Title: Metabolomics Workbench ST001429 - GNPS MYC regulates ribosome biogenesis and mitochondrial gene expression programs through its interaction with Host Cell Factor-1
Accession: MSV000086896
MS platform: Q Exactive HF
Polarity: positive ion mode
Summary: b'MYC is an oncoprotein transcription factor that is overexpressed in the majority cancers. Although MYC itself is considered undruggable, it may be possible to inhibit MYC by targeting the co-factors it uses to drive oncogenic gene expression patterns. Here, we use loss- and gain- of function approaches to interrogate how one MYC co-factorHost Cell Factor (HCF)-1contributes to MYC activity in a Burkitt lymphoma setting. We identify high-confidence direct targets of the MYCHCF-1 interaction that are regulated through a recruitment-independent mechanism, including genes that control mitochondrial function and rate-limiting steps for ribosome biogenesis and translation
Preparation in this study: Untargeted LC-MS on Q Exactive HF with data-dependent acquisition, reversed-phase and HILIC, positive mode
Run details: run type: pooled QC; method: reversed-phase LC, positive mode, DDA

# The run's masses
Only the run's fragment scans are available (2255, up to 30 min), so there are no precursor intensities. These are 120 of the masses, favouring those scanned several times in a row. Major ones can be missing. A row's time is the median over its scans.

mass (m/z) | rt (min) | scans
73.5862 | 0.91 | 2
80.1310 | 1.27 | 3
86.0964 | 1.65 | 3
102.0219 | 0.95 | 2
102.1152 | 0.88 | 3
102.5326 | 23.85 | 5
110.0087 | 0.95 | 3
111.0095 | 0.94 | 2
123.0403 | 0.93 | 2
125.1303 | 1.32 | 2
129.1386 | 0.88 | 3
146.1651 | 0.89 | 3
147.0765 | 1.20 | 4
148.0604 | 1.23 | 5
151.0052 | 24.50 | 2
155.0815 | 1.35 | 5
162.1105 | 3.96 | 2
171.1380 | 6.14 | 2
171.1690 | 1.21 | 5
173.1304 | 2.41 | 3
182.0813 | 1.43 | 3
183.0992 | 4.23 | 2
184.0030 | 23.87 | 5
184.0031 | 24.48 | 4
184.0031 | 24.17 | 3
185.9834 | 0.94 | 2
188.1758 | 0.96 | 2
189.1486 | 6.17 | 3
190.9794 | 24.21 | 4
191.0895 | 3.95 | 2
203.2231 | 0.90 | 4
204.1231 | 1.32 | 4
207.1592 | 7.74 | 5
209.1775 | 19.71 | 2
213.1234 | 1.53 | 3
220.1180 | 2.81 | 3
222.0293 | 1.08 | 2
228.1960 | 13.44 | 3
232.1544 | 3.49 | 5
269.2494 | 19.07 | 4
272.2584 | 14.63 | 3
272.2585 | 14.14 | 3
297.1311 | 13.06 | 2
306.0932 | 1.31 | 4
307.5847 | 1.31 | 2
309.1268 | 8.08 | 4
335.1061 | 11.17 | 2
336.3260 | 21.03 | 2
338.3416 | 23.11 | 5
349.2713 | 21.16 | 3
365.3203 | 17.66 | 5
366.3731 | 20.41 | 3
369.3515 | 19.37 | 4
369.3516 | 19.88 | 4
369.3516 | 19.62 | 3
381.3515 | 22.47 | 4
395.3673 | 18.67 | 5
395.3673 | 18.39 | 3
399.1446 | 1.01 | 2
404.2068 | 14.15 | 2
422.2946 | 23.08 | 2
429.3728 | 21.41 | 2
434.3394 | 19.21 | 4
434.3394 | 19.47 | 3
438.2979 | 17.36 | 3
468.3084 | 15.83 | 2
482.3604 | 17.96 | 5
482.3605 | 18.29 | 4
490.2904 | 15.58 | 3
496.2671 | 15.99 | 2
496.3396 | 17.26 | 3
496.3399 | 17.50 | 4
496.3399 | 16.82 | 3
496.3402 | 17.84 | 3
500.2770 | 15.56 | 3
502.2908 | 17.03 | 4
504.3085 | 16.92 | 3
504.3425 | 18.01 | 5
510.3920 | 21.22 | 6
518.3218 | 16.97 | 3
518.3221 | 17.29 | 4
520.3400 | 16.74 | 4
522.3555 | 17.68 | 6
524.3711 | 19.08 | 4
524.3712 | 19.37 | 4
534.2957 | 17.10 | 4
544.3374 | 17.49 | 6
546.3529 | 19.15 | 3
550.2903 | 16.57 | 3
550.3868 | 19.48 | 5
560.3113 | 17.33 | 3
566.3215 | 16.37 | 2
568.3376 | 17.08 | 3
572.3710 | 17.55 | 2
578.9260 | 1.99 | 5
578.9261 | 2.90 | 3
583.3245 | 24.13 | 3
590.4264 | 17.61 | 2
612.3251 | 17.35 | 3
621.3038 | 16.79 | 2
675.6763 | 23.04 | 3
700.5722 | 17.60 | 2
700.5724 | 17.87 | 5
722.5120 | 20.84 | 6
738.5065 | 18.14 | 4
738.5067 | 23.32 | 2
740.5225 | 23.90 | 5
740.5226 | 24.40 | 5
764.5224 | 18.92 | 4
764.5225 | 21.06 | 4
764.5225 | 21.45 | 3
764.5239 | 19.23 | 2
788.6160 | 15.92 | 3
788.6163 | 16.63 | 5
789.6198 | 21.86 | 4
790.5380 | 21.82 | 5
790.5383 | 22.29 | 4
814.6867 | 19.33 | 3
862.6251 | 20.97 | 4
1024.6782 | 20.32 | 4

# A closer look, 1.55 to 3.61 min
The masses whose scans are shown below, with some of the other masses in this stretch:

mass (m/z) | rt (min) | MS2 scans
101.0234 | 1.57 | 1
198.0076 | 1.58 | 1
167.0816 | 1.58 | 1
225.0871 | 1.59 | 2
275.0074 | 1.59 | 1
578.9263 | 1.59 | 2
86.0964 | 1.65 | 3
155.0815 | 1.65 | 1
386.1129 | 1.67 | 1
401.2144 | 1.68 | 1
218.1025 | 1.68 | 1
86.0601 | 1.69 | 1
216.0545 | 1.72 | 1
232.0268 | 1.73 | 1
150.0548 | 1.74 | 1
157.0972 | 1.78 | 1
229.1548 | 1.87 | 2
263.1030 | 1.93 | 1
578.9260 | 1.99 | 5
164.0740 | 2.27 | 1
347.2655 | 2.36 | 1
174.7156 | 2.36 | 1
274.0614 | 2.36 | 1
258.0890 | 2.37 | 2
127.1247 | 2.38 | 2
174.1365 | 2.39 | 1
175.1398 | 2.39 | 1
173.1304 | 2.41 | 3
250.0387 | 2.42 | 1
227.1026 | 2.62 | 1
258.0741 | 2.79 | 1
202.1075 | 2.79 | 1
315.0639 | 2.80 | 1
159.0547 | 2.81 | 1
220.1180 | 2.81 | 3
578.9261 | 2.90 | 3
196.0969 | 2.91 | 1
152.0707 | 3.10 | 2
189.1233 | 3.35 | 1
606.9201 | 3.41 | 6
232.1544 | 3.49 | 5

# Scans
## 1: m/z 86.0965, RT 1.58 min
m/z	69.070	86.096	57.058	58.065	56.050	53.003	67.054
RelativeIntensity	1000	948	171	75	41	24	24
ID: Composition C5H12N+; not identified further. May be an in-source fragment.

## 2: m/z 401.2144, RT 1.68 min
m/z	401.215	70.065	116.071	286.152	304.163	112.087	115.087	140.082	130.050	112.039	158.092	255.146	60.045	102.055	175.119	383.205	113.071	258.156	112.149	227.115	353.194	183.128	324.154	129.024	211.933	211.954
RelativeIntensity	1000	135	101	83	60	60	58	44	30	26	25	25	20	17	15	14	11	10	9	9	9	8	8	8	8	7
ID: C16H29N6O6+; most likely C16H28N6O6 as [M+H]+. No structure assigned.

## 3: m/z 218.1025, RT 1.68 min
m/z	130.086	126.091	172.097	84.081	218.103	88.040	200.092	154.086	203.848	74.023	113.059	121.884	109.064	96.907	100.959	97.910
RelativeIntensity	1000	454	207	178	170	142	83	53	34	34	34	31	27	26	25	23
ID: Peaks explained: 172.097 C8H14NO3+, 130.086 C6H12NO2+, 126.091 C7H12NO+, 84.081 C5H10N+. C9H16NO5+; most likely C9H15NO5 as [M+H]+. No structure assigned.

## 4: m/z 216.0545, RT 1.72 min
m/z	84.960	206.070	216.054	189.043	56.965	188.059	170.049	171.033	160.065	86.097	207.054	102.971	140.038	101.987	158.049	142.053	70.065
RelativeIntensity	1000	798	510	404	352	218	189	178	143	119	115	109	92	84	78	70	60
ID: Likely calcium adduct ion: CaC7H14NO4+.

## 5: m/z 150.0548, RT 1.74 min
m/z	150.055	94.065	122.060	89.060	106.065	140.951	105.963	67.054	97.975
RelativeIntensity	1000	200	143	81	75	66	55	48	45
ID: Composition C8H8NO2+; not identified further.

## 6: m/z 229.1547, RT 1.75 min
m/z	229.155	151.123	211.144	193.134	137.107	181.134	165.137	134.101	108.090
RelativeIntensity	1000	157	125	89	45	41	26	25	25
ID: C11H21N2O3+; most likely C11H20N2O3 as [M+H]+. No structure assigned.

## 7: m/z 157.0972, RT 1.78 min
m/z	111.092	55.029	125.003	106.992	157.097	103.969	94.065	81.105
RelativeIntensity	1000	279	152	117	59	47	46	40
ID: Assigned ions: 111.092 C6H11N2+, 94.065 C6H8N+, 55.029 C2H3N2+. C7H13N2O2+; most likely C7H12N2O2 as [M+H]+. No structure assigned.
Chance of each structure for C7H12N2O2 [M+H]+: 2-(cyanoamino)-4-methylpentanoic acid, CC(C)CC(NC#N)C(=O)O 42%; 2-(cyanoamino)-3-methylpentanoic acid, CCC(C)C(NC#N)C(=O)O 4%; not listed 54%

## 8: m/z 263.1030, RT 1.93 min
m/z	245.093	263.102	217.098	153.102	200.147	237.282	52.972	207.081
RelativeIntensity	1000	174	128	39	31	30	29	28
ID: Assigned product ions: 245.093 C13H13N2O3+, 217.098 C12H13N2O2+. C13H15N2O4+ fits the precursor's mass; [M+H]+ of C13H14N2O4. Structure not assigned.

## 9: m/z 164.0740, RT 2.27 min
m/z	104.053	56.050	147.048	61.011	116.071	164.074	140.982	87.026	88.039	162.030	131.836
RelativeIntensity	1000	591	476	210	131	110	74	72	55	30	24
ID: Neutral losses: H3N (ammonia) to 147.048. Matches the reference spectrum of Methionine methyl ester. Formula C6H13NO2S, ion [M+H]+, structure COC(=O)C(N)CCSC.

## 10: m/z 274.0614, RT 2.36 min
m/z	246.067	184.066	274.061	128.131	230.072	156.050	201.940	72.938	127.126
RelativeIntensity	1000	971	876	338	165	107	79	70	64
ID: Losses from the precursor: CO to 246.067, CO2 to 230.072.

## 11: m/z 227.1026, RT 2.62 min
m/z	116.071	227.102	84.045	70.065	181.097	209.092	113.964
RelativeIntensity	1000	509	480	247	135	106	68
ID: Losses: H2O (water) to 209.092, CH2O2 (formic acid (or H2O + CO)) to 181.097. Diagnostic: 70.065 pyrrolinium (proline/pyrrolidine immonium). C10H14N2O4, seen as [M+H]+. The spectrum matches PyroGlu-Pro, C1CC(C(=O)N2CCCC2C(=O)O)NC1=O (MSI level 2). Isomers are not excluded.

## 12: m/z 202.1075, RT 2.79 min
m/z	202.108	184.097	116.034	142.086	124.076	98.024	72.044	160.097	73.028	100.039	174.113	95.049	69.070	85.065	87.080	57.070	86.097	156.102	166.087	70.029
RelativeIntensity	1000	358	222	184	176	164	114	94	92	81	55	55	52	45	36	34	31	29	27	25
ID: Peaks explained: 184.097 C9H14NO3+, 142.086 C7H12NO2+, 116.034 C4H6NO3+. Composition C9H16NO4+; not identified further.

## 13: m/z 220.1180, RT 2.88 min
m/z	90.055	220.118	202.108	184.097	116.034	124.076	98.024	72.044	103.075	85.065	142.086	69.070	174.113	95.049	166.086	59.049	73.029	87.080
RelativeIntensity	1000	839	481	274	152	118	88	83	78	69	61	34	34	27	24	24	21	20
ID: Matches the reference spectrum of pantothenic acid. Formula C9H17NO5, ion [M+H]+, structure CC(C)(CO)C(O)C(=O)NCCC(=O)O.

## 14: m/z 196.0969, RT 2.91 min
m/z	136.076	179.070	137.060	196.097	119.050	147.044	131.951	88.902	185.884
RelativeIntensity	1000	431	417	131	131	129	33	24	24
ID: [M+H]+ of Tyrosine methyl ester (C10H13NO3); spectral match. COC(=O)C(N)Cc1ccc(O)cc1

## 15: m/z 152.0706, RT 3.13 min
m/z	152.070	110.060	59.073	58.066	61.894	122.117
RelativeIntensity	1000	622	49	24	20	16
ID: C8H10NO2+; most likely C8H9NO2 as [M+H]+. No structure assigned.
Chance of each structure for C8H9NO2 [M+H]+: Acetaminophen, CC(=O)Nc1ccc(O)cc1 11%; not listed 89%

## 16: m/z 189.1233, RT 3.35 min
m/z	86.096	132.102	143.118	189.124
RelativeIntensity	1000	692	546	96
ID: C8H17N2O3+; most likely C8H16N2O3 as [M+H]+. No structure assigned.
Chance of each structure for C8H16N2O3 [M+H]+: Gly-Ile, CCC(C)C(NC(=O)CN)C(=O)O 16%; Gly-Leu, CC(C)CC(NC(=O)CN)C(=O)O 12%; not listed 72%

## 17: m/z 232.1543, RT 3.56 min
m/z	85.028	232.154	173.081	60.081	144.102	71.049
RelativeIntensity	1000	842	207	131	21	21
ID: Neutral losses: C3H9N (trimethylamine) to 173.081. Marker ions: 85.028 acylcarnitine marker, 60.081 protonated trimethylamine. Lipid CAR 4:0 (C11H22NO4, [M]+), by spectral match.

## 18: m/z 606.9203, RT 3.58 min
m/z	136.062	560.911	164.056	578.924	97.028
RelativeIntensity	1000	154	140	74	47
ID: Fragments with one fitting formula: 164.056 C6H6N5O+, 136.062 C5H6N5+.

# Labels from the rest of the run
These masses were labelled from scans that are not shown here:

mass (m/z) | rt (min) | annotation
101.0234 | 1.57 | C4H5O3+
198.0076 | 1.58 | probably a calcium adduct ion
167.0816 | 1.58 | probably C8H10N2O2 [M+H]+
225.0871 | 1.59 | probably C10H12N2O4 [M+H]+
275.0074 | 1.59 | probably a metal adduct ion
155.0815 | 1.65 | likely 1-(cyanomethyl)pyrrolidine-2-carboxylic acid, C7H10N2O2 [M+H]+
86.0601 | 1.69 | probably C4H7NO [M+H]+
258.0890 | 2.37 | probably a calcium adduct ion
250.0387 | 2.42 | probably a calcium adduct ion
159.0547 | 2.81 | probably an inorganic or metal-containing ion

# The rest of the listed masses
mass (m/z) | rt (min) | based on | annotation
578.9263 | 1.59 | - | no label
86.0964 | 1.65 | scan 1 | C5H12N+
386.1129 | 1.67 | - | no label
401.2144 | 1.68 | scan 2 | probably C16H28N6O6 [M+H]+
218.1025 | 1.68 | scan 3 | probably C9H15NO5 [M+H]+
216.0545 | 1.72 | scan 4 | probably a calcium adduct ion
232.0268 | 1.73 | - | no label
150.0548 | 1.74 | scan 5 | C8H8NO2+
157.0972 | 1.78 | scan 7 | probably C7H12N2O2 [M+H]+
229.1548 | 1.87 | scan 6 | probably C11H20N2O3 [M+H]+
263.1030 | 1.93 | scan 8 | probably C13H14N2O4 [M+H]+
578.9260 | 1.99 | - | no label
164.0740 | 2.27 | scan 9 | putatively Methionine methyl ester, C6H13NO2S [M+H]+
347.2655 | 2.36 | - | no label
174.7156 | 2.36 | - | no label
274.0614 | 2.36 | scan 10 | no label
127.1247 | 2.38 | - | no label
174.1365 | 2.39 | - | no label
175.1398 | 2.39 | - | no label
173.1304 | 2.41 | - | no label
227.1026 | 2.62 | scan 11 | putatively PyroGlu-Pro, C10H14N2O4 [M+H]+
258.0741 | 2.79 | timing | probably [M+K]+ of the molecule that gives 220.1180 (putatively pantothenic acid)
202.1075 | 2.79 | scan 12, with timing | probably [M+H-H2O]+ of the molecule that gives 220.1180 (putatively pantothenic acid)
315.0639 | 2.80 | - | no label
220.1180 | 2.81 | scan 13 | putatively pantothenic acid, C9H17NO5 [M+H]+
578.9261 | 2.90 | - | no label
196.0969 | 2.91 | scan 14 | putatively Tyrosine methyl ester, C10H13NO3 [M+H]+
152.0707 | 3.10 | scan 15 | probably C8H9NO2 [M+H]+
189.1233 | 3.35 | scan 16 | probably C8H16N2O3 [M+H]+
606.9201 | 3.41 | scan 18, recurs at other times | no label (perhaps background, or a peak's tail)
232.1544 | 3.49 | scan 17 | putatively CAR 4:0, C11H22NO4 [M]+

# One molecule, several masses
- At 2.81 min, 3 masses probably come from one molecule, putatively pantothenic acid (C9H17NO5): 220.1180 [M+H]+, 258.0741 [M+K]+ and 202.1075 [M+H-H2O]+.